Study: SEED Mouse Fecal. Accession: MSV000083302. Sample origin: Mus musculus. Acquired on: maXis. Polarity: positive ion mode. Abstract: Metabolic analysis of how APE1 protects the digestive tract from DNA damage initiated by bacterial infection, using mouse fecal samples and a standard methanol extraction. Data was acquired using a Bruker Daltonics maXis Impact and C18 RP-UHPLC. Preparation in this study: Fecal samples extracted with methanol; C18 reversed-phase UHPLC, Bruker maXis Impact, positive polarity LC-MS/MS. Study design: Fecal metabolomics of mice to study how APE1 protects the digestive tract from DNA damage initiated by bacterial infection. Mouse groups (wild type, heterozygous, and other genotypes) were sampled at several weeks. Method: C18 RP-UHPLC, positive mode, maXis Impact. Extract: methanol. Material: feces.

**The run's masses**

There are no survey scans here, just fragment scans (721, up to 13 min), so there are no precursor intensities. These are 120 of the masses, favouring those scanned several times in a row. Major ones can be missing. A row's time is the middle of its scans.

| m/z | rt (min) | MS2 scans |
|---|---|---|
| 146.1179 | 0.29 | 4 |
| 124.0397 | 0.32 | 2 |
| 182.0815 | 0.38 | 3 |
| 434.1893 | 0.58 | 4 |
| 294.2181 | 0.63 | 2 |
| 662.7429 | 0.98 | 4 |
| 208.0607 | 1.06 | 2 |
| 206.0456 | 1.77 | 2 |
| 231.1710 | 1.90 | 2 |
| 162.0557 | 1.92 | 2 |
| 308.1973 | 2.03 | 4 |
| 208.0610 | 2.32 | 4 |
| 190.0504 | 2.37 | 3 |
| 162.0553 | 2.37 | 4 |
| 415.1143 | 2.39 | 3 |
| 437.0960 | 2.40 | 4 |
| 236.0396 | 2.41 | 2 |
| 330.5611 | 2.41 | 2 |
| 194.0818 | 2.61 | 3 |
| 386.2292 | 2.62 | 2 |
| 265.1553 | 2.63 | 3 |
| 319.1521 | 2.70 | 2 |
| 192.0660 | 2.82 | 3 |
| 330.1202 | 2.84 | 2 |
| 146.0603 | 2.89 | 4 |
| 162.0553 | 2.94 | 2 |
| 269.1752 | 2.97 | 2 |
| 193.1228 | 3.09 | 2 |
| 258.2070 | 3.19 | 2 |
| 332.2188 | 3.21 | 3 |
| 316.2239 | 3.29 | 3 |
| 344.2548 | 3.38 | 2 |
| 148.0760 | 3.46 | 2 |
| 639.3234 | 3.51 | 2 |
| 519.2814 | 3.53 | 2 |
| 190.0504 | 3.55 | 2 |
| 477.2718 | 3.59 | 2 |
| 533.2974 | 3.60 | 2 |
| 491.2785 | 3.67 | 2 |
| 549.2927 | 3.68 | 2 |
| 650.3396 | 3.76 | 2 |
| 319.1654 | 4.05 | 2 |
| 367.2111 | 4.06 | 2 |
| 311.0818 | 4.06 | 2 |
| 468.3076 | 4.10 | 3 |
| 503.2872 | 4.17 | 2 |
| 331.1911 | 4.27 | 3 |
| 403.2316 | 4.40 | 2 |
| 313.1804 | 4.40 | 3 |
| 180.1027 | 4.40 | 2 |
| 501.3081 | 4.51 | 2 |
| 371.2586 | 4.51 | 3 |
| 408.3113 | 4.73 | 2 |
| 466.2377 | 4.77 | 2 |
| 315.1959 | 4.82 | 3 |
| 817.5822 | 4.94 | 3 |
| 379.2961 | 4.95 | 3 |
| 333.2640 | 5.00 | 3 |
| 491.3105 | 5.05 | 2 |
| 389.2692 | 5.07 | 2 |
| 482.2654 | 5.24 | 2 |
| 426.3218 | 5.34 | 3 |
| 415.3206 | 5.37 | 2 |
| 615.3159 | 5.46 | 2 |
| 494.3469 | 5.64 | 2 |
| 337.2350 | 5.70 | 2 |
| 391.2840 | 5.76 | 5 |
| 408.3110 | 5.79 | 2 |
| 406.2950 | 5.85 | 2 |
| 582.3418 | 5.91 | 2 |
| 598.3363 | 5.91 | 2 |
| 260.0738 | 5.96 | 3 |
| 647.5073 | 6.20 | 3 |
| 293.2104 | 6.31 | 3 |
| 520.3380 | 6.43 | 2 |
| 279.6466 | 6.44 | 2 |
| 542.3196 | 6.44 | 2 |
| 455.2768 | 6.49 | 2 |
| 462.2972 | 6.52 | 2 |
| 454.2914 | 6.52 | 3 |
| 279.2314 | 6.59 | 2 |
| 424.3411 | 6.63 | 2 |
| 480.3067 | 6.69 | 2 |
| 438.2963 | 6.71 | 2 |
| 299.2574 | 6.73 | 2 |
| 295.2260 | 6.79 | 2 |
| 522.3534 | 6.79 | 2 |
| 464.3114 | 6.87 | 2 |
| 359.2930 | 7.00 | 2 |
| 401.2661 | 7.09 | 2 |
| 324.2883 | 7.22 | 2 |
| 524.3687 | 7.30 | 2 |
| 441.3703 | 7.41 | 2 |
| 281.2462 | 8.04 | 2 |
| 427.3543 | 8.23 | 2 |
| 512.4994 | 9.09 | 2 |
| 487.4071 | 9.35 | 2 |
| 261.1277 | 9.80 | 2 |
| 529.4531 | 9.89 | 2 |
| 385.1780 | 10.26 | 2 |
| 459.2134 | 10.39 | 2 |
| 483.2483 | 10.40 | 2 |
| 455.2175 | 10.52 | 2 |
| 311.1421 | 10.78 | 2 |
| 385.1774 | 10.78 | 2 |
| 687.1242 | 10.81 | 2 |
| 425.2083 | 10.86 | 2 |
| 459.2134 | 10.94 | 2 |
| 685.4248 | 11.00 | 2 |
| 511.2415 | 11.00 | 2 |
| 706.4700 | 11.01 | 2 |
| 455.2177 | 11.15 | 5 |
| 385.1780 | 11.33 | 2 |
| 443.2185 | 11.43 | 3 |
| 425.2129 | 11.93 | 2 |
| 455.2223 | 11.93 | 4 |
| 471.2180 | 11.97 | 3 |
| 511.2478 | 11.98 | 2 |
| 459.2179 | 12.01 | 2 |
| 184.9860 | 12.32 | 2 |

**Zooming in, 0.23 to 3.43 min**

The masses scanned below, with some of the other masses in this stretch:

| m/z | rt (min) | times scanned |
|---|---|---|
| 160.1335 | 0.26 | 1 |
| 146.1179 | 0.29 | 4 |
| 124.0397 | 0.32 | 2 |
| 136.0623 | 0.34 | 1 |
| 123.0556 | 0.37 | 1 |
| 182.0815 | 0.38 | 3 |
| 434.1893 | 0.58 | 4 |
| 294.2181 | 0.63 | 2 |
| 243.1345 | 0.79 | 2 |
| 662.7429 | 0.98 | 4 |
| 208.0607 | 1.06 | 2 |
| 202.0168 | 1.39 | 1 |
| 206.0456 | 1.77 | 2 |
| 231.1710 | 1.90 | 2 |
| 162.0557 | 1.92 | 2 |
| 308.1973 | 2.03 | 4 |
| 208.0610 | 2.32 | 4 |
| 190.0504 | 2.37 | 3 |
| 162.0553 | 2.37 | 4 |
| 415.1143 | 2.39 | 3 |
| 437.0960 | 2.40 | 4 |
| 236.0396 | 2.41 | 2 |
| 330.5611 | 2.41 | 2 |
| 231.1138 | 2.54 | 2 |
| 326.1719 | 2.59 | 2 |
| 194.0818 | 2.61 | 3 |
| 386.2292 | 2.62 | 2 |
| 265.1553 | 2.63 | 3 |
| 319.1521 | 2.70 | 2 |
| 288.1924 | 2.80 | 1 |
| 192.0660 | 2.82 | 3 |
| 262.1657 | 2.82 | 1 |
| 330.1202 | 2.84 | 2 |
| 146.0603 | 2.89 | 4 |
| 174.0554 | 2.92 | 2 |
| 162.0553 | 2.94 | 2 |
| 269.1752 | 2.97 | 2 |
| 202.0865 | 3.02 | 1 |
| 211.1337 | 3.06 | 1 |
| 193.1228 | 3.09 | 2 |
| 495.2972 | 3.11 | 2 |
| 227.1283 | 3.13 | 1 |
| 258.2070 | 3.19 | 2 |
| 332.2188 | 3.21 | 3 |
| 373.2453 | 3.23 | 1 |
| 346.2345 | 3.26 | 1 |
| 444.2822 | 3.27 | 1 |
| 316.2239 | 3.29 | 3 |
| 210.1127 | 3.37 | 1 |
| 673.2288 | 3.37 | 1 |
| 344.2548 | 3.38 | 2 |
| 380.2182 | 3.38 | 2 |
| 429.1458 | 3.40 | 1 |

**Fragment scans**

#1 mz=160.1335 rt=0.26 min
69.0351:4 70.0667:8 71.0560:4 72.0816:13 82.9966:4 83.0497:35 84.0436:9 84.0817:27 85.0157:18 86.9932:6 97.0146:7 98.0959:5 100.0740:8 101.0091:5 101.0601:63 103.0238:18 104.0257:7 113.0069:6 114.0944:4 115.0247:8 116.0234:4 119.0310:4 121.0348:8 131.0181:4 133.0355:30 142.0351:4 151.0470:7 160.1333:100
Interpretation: Ion formula C8H18NO2+; adduct and structure open. Estimated probability 0.99.
Assigned peaks:
- 69.0351: C4H5O+
- 70.0667: C4H8N+ (loss of C4H10O2)
- 72.0816: C4H10N+ (loss of C4H8O2)
- 83.0497: C5H7O+
- 84.0436: C4H6NO+
- 84.0817: C5H10N+ (loss of C3H8O2)
- 98.0959: C6H12N+ (loss of C2H6O2)
- 101.0601: C5H9O2+ (loss of C3H9N)
- 160.1333: C8H18NO2+ precursor

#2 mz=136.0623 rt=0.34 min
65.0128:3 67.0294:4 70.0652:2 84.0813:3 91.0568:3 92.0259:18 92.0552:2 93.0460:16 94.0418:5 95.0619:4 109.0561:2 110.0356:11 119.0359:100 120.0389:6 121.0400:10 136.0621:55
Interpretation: Ion formula C5H6N5+; adduct and structure open. Estimated probability 1.00. Likely class: Imidazopyrimidines.
Assigned peaks:
- 92.0259: C4H2N3+ (loss of CH4N2)
- 119.0359: C5H3N4+ (loss of NH3)
- 136.0621: C5H6N5+ precursor

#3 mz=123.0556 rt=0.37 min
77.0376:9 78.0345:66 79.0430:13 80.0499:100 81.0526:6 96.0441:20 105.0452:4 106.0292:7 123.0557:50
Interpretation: Best structure, with high confidence: Nicotinamide, NC(=O)c1cccnc1 (C6H6N2O, [M+H]+). Estimated probability 0.90. Likely class: Pyridines and derivatives.
Assigned peaks:
- 78.0345: C5H4N+ (loss of CH3NO)
- 80.0499: C5H6N+ (loss of HNCO)
- 96.0441: C5H6NO+ (loss of HCN)
- 106.0292: C6H4NO+ (loss of NH3)
- 123.0557: C6H7N2O+ precursor
Chance of each structure for C6H6N2O [M+H]+:
- 90% Nicotinamide, NC(=O)c1cccnc1
- 10% other

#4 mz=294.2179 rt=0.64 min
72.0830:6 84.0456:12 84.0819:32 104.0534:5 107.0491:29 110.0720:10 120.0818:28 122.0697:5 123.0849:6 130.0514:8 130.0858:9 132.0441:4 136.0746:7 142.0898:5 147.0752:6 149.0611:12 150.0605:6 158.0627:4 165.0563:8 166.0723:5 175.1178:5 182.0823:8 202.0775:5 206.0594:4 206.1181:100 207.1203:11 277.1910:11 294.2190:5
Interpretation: Best ion formula, uncertain: C16H28N3O2+. Estimated probability 0.57.
Assigned peaks:
- 84.0456: C4H6NO+
- 84.0819: C5H10N+
- 107.0491: C7H7O+
- 110.0720: C5H8N3+
- 120.0818: C8H10N+
- 130.0858: C6H12NO2+
- 132.0441: C8H6NO+
- 136.0746: C8H10NO+
- 149.0611: C9H9O2+
- 206.1181: C12H16NO2+ (loss of C4H12N2)
- 277.1910: C16H25N2O2+ (loss of NH3)
- 294.2190: C16H28N3O2+ precursor
Chance of each structure for C16H27N3O2 [M+H]+:
- 14% NCCCCNCCCNC(=O)CCc1ccc(O)cc1 (in silico)
- 86% other

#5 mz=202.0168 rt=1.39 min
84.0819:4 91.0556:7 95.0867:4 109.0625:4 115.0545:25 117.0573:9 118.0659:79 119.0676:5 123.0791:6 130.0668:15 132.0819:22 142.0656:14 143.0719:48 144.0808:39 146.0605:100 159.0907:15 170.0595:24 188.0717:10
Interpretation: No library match. No formula scored well.

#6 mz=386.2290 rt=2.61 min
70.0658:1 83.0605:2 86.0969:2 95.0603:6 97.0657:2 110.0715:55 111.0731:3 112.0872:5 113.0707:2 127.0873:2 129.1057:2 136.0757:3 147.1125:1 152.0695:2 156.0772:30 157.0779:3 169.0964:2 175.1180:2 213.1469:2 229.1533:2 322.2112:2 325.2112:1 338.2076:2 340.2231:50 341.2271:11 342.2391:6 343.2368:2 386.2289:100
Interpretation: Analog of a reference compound (CCCCCC(C)NC(Cc1cnc[nH]1)C(=O)O); mass difference +132.0423, +C5H8O4. Ion C18H32N3O6+, neutral C18H31N3O6. The formula is firmer than the structure.
Assigned peaks:
- 83.0605: C4H7N2+
- 95.0603: C5H7N2+
- 110.0715: C5H8N3+
- 112.0872: C5H10N3+
- 156.0772: C6H10N3O2+
- 340.2231: C17H30N3O4+ (loss of CH2O2)
- 342.2391: C17H32N3O4+ (loss of CO2)
- 386.2289: C18H32N3O6+ precursor

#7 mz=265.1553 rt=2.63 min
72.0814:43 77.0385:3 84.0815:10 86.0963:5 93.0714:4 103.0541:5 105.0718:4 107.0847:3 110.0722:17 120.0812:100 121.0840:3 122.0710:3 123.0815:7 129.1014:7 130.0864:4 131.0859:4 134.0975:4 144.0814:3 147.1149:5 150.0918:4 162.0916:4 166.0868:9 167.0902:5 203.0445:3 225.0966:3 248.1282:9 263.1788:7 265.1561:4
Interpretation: C14H21N2O3+; most likely C14H20N2O3 as [M+H]+. No structure assigned. Estimated probability 0.94. Likely class: Carboxylic acids and derivatives.
Assigned peaks:
- 72.0814: C4H10N+
- 84.0815: C5H10N+
- 86.0963: C5H12N+
- 103.0541: C8H7+
- 120.0812: C8H10N+
- 123.0815: C8H11O+
- 129.1014: C6H13N2O+
- 130.0864: C6H12NO2+
- 162.0916: C10H12NO+
- 166.0868: C9H12NO2+ (loss of C5H9NO)
- 248.1282: C14H18NO3+ (loss of NH3)
- 265.1561: C14H21N2O3+ precursor

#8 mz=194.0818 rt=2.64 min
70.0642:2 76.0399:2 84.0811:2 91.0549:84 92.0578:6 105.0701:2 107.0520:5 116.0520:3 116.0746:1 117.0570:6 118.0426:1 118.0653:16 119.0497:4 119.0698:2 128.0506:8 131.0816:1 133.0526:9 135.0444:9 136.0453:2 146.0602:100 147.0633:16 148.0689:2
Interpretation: Ion formula C10H12NO3+; adduct and structure open. Estimated probability 0.99.
Assigned peaks:
- 91.0549: C7H7+
- 118.0653: C8H8N+ (loss of C2H4O3)
- 128.0506: C9H6N+
- 135.0444: C8H7O2+ (loss of C2H5NO)
- 146.0602: C9H8NO+ (loss of CH4O2)

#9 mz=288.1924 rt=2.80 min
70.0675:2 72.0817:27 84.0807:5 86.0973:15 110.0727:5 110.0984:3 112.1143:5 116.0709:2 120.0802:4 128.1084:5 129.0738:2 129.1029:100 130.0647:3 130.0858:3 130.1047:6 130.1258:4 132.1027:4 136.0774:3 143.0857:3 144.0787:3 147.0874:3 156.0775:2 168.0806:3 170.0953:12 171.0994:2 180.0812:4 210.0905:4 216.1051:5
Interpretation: C13H26N3O4+; most likely C13H25N3O4 as [M+H]+. No structure assigned. Estimated probability 0.91.
Assigned peaks:
- 72.0817: C4H10N+
- 84.0807: C5H10N+
- 86.0973: C5H12N+
- 128.1084: C7H14NO+
- 129.1029: C6H13N2O+
- 170.0953: C12H12N+

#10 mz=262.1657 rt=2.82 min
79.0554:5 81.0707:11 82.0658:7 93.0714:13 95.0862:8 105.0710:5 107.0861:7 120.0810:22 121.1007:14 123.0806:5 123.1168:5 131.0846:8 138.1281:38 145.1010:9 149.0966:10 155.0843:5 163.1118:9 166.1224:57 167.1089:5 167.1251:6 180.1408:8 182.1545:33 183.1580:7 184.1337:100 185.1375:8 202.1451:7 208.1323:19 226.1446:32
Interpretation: C12H24NO5+; most likely C12H23NO5 as [M+H]+. No structure assigned. Estimated probability 0.99.
Assigned peaks:
- 79.0554: C6H7+
- 81.0707: C6H9+
- 82.0658: C5H8N+
- 93.0714: C7H9+
- 95.0862: C7H11+
- 105.0710: C8H9+
- 107.0861: C8H11+
- 120.0810: C8H10N+
- 121.1007: C9H13+
- 123.0806: C8H11O+
- 123.1168: C9H15+
- 131.0846: C10H11+
- 138.1281: C9H16N+
- 145.1010: C11H13+
- 149.0966: C10H13O+
- 163.1118: C11H15O+
- 166.1224: C10H16NO+
- 182.1545: C11H20NO+ (loss of CH4O4)
- 184.1337: C10H18NO2+ (loss of C2H6O3)
- 202.1451: C10H20NO3+ (loss of C2H4O2)
- 208.1323: C12H18NO2+ (loss of 3 H2O)
- 226.1446: C12H20NO3+ (loss of 2 H2O)

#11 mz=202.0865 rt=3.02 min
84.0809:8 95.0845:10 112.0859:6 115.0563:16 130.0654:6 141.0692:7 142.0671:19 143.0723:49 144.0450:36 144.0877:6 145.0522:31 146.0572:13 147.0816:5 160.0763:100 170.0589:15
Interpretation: Ion formula C12H12NO2+; adduct and structure open. Estimated probability 1.00. Likely class: Indoles and derivatives.
Assigned peaks:
- 130.0654: C9H8N+ (loss of C3H4O2)
- 141.0692: C11H9+ (loss of CH3NO2)
- 144.0450: C9H6NO+ (loss of C3H6O)
- 147.0816: C10H11O+ (loss of C2HNO)
- 160.0763: C10H10NO+ (loss of C2H2O)
- 170.0589: C11H8NO+ (loss of CH4O)

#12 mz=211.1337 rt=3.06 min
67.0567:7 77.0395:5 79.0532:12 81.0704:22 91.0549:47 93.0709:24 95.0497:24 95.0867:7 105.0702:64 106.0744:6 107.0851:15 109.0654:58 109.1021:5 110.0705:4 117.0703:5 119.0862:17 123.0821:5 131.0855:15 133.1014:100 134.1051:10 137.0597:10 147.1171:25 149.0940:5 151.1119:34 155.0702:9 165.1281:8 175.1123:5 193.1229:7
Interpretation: Ion formula C12H19O3+; adduct and structure open. Estimated probability 1.00.
Assigned peaks:
- 77.0395: C6H5+
- 79.0532: C6H7+
- 81.0704: C6H9+
- 91.0549: C7H7+
- 93.0709: C7H9+
- 95.0497: C6H7O+
- 95.0867: C7H11+
- 105.0702: C8H9+
- 107.0851: C8H11+
- 109.0654: C7H9O+
- 109.1021: C8H13+
- 117.0703: C9H9+
- 119.0862: C9H11+ (loss of C3H8O3)
- 123.0821: C8H11O+ (loss of C4H8O2)
- 131.0855: C10H11+
- 133.1014: C10H13+ (loss of C2H6O3)
- 137.0597: C8H9O2+ (loss of C4H10O)
- 147.1171: C11H15+ (loss of CH2O2 + H2O)
- 151.1119: C10H15O+ (loss of C2H4O2)
- 155.0702: C8H11O3+ (loss of C4H8)
- 165.1281: C11H17O+ (loss of CH2O2)
- 175.1123: C12H15O+ (loss of 2 H2O)
- 193.1229: C12H17O2+ (loss of H2O)

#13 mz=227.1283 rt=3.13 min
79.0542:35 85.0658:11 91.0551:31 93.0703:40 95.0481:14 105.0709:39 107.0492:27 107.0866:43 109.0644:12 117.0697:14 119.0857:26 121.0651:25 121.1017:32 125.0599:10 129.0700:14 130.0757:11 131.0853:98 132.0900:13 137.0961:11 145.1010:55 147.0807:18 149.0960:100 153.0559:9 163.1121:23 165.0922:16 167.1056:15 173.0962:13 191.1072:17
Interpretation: Level 2: 12-hydroxyjasmonic acid | C12H18O4 | [M+H]+ | O=C(O)CC1CCC(=O)C1CC=CCCO. Class: Lipids and lipid-like molecules / Fatty Acyls.
Assigned peaks:
- 79.0542: C6H7+
- 85.0658: C5H9O+ (*CC=CCCO)
- 91.0551: C7H7+
- 93.0703: C7H9+
- 95.0481: C6H7O+
- 105.0709: C8H9+
- 107.0492: C7H7O+
- 107.0866: C8H11+
- 109.0644: C7H9O+
- 117.0697: C9H9+
- 119.0857: C9H11+
- 121.0651: C8H9O+
- 121.1017: C9H13+
- 125.0599: C7H9O2+
- 129.0700: C10H9+
- 131.0853: C10H11+
- 137.0961: C9H13O+ (loss of C3H6O3)
- 145.1010: C11H13+
- 147.0807: C10H11O+
- 149.0960: C10H13O+ (loss of C2H6O3)
- 153.0559: C8H9O3+ (loss of C4H10O)
- 163.1121: C11H15O+ (loss of CH2O2 + H2O)
- 165.0922: C10H13O2+ (loss of C2H6O2)
- 167.1056: C10H15O2+ (*C1CCC(=O)C1CC=CCCO)
- 173.0962: C12H13O+ (loss of 3 H2O)
- 191.1072: C12H15O2+ (loss of 2 H2O)

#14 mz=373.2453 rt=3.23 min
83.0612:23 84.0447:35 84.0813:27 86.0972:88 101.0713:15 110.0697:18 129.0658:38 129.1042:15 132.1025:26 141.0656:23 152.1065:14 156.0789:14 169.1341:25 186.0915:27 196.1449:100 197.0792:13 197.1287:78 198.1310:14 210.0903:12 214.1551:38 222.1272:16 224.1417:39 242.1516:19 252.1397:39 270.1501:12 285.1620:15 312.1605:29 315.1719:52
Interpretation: C17H33N4O5+; most likely C17H32N4O5 as [M+H]+. No structure assigned. Estimated probability 0.95.
Assigned peaks:
- 83.0612: C4H7N2+
- 84.0447: C4H6NO+
- 84.0813: C5H10N+
- 86.0972: C5H12N+
- 101.0713: C4H9N2O+
- 129.0658: C5H9N2O2+
- 132.1025: C6H14NO2+
- 141.0656: C6H9N2O2+
- 152.1065: C9H14NO+
- 169.1341: C9H17N2O+
- 186.0915: C12H12NO+
- 196.1449: C10H18N3O+
- 197.1287: C10H17N2O2+
- 214.1551: C10H20N3O2+

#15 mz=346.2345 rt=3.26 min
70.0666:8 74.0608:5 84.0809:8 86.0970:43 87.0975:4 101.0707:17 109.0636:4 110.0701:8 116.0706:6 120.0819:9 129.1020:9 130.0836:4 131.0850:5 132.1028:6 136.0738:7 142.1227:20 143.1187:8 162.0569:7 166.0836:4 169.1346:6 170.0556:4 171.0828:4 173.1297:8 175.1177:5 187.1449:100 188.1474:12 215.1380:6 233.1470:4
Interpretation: C16H32N3O5+; most likely C16H31N3O5 as [M+H]+. No structure assigned. Estimated probability 0.94. Likely class: Polypeptides.
Assigned peaks:
- 70.0666: C4H8N+
- 74.0608: C3H8NO+
- 84.0809: C5H10N+
- 86.0970: C5H12N+
- 101.0707: C4H9N2O+
- 110.0701: C5H8N3+
- 116.0706: C5H10NO2+
- 120.0819: C8H10N+
- 129.1020: C6H13N2O+
- 131.0850: C10H11+
- 132.1028: C6H14NO2+
- 142.1227: C8H16NO+
- 143.1187: C7H15N2O+
- 169.1346: C9H17N2O+
- 173.1297: C8H17N2O2+
- 187.1449: C9H19N2O2+
- 215.1380: C10H19N2O3+
Chance of each structure for C16H31N3O5 [M+H]+:
- 10% Thr-Ile-Leu, CCC(C)C(NC(=O)C(N)C(C)O)C(=O)NC(CC(C)C)C(=O)O
- 8% Thr-Ile-Ile, CCC(C)C(NC(=O)C(NC(=O)C(N)C(C)O)C(C)CC)C(=O)O
- 5% Thr-Leu-Ile, CCC(C)C(NC(=O)C(CC(C)C)NC(=O)C(N)C(C)O)C(=O)O
- 4% Thr-Leu-Leu, CC(C)CC(NC(=O)C(CC(C)C)NC(=O)C(N)C(C)O)C(=O)O
- 73% other

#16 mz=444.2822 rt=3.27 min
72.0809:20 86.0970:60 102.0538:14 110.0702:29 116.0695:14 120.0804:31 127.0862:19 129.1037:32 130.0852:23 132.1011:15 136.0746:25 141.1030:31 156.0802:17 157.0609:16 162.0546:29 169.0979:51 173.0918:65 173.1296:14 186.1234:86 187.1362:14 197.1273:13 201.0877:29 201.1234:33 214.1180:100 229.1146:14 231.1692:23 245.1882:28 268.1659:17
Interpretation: C20H38N5O6+; most likely C20H37N5O6 as [M+H]+. No structure assigned. Estimated probability 0.94.
Assigned peaks:
- 72.0809: C4H10N+
- 86.0970: C5H12N+
- 110.0702: C5H8N3+
- 120.0804: C8H10N+
- 127.0862: C6H11N2O+
- 129.1037: C6H13N2O+
- 132.1011: C6H14NO2+
- 141.1030: C7H13N2O+
- 156.0802: C11H10N+
- 157.0609: C6H9N2O3+
- 162.0546: C9H8NO2+
- 169.0979: C8H13N2O2+
- 173.0918: C7H13N2O3+
- 173.1296: C8H17N2O2+
- 186.1234: C8H16N3O2+
- 201.0877: C8H13N2O4+
- 201.1234: C9H17N2O3+
- 214.1180: C9H16N3O3+
- 229.1146: C5H17N4O6+
- 268.1659: C13H22N3O3+

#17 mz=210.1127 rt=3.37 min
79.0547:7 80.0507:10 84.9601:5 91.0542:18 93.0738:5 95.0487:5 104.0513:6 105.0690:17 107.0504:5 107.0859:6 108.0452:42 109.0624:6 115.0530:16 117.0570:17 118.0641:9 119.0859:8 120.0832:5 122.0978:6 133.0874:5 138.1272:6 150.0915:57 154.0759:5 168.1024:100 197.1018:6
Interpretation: Ion formula C11H16NO3+; adduct and structure open. Estimated probability 0.98.
Assigned peaks:
- 79.0547: C6H7+
- 80.0507: C5H6N+
- 91.0542: C7H7+
- 95.0487: C6H7O+
- 105.0690: C8H9+
- 107.0504: C7H7O+
- 107.0859: C8H11+
- 108.0452: C6H6NO+
- 115.0530: C9H7+
- 118.0641: C8H8N+ (loss of C3H8O3)
- 119.0859: C9H11+ (loss of C2H5NO3)
- 122.0978: C8H12N+ (loss of C3H4O3)
- 138.1272: C9H16N+ (loss of C2O3)
- 150.0915: C9H12NO+ (loss of C2H4O2)
- 168.1024: C9H14NO2+ (loss of C2H2O)

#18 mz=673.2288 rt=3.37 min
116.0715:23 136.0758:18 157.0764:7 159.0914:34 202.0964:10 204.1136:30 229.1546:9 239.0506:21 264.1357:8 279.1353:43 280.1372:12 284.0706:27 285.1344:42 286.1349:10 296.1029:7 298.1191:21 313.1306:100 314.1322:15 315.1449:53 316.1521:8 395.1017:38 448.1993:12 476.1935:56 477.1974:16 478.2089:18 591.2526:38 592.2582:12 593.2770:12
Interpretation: C30H37N6O10S+; most likely C30H36N6O10S as [M+H]+. No structure assigned. Estimated probability 0.92. Likely class: Polypeptides.
Assigned peaks:
- 116.0715: C5H10NO2+
- 136.0758: C8H10NO+
- 157.0764: C10H9N2+
- 159.0914: C10H11N2+
- 204.1136: C11H14N3O+
- 229.1546: C11H21N2O3+
- 591.2526: C30H35N6O7+ (loss of H2O3S)
- 593.2770: C30H37N6O7+ (loss of SO3)

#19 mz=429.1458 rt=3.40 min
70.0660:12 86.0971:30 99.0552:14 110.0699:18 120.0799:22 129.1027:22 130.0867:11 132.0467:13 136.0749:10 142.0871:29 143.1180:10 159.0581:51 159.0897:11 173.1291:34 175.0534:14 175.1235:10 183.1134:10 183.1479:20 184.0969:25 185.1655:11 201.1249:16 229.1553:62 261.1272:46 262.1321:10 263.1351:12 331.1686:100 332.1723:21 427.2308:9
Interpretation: C15H30N2O8PS+; most likely C15H29N2O8PS as [M+H]+. No structure assigned. Estimated probability 0.90. Likely class: Carboxylic acids and derivatives.
Assigned peaks:
- 70.0660: C4H8N+
- 86.0971: C5H12N+
- 99.0552: C4H7N2O+
- 120.0799: C8H10N+
- 129.1027: C6H13N2O+
- 130.0867: C6H12NO2+
- 132.0467: C5H10NOS+
- 136.0749: C8H10NO+
- 142.0871: C7H12NO2+
- 143.1180: C7H15N2O+
- 173.1291: C8H17N2O2+
- 183.1479: C10H19N2O+
- 184.0969: C9H14NO3+
- 185.1655: C10H21N2O+
- 201.1249: C9H17N2O3+
- 229.1553: C11H21N2O3+
- 331.1686: C15H27N2O4S+ (loss of H3PO4)
Chance of each structure for C15H29N2O8PS [M+H]+:
- 47% butanoyl-4'-phosphopantetheine, CCCC(=O)SCCNC(=O)CCNC(=O)C(O)C(C)(C)COP(=O)(O)O
- 53% other

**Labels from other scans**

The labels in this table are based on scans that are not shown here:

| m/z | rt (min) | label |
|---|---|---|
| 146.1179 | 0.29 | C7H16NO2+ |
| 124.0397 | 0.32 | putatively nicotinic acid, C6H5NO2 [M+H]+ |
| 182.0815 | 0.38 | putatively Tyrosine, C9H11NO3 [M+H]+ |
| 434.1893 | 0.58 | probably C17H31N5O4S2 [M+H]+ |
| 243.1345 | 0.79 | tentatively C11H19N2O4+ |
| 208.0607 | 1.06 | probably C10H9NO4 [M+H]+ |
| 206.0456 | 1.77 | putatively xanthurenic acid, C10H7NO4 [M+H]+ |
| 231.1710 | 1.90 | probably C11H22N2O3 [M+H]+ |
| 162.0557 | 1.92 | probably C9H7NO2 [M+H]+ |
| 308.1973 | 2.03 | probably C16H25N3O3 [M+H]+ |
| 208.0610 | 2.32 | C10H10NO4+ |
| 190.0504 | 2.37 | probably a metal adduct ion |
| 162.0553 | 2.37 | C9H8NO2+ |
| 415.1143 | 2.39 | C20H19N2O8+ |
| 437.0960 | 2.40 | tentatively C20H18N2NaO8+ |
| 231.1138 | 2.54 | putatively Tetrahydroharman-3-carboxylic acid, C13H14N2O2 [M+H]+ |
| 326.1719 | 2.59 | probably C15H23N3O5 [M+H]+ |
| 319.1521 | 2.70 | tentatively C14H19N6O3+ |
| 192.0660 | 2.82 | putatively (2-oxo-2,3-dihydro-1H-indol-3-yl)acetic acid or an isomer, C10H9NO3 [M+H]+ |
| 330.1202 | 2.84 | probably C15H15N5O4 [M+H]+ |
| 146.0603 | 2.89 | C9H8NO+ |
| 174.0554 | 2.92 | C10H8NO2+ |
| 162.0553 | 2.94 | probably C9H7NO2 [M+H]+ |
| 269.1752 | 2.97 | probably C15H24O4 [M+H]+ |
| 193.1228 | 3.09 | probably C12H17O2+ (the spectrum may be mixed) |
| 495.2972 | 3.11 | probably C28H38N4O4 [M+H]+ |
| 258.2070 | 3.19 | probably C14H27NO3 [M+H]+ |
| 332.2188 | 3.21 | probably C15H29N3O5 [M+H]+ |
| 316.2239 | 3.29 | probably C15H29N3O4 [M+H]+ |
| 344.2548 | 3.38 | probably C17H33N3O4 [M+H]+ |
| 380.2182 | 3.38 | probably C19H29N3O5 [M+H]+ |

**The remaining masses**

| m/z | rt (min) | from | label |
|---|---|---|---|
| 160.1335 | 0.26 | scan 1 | C8H18NO2+ |
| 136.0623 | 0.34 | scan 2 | C5H6N5+ |
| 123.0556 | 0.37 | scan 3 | Nicotinamide, C6H6N2O [M+H]+ |
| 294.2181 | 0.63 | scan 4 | tentatively C16H28N3O2+ |
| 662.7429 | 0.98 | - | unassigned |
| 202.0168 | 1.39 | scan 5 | unassigned |
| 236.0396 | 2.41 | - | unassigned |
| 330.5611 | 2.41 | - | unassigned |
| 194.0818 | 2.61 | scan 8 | C10H12NO3+ |
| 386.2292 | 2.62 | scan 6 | C18H32N3O6+ |
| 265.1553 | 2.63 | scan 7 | probably C14H20N2O3 [M+H]+ |
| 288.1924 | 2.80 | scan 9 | probably C13H25N3O4 [M+H]+ |
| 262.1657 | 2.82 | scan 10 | probably C12H23NO5 [M+H]+ |
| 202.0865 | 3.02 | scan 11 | C12H12NO2+ |
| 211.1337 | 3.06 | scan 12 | C12H19O3+ |
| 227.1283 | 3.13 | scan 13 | putatively 12-hydroxyjasmonic acid, C12H18O4 [M+H]+ |
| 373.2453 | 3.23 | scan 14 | probably C17H32N4O5 [M+H]+ |
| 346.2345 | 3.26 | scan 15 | probably C16H31N3O5 [M+H]+ |
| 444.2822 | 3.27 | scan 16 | probably C20H37N5O6 [M+H]+ |
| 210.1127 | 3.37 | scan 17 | C11H16NO3+ |
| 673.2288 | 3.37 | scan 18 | probably C30H36N6O10S [M+H]+ |
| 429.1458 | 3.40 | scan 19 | probably C15H29N2O8PS [M+H]+ |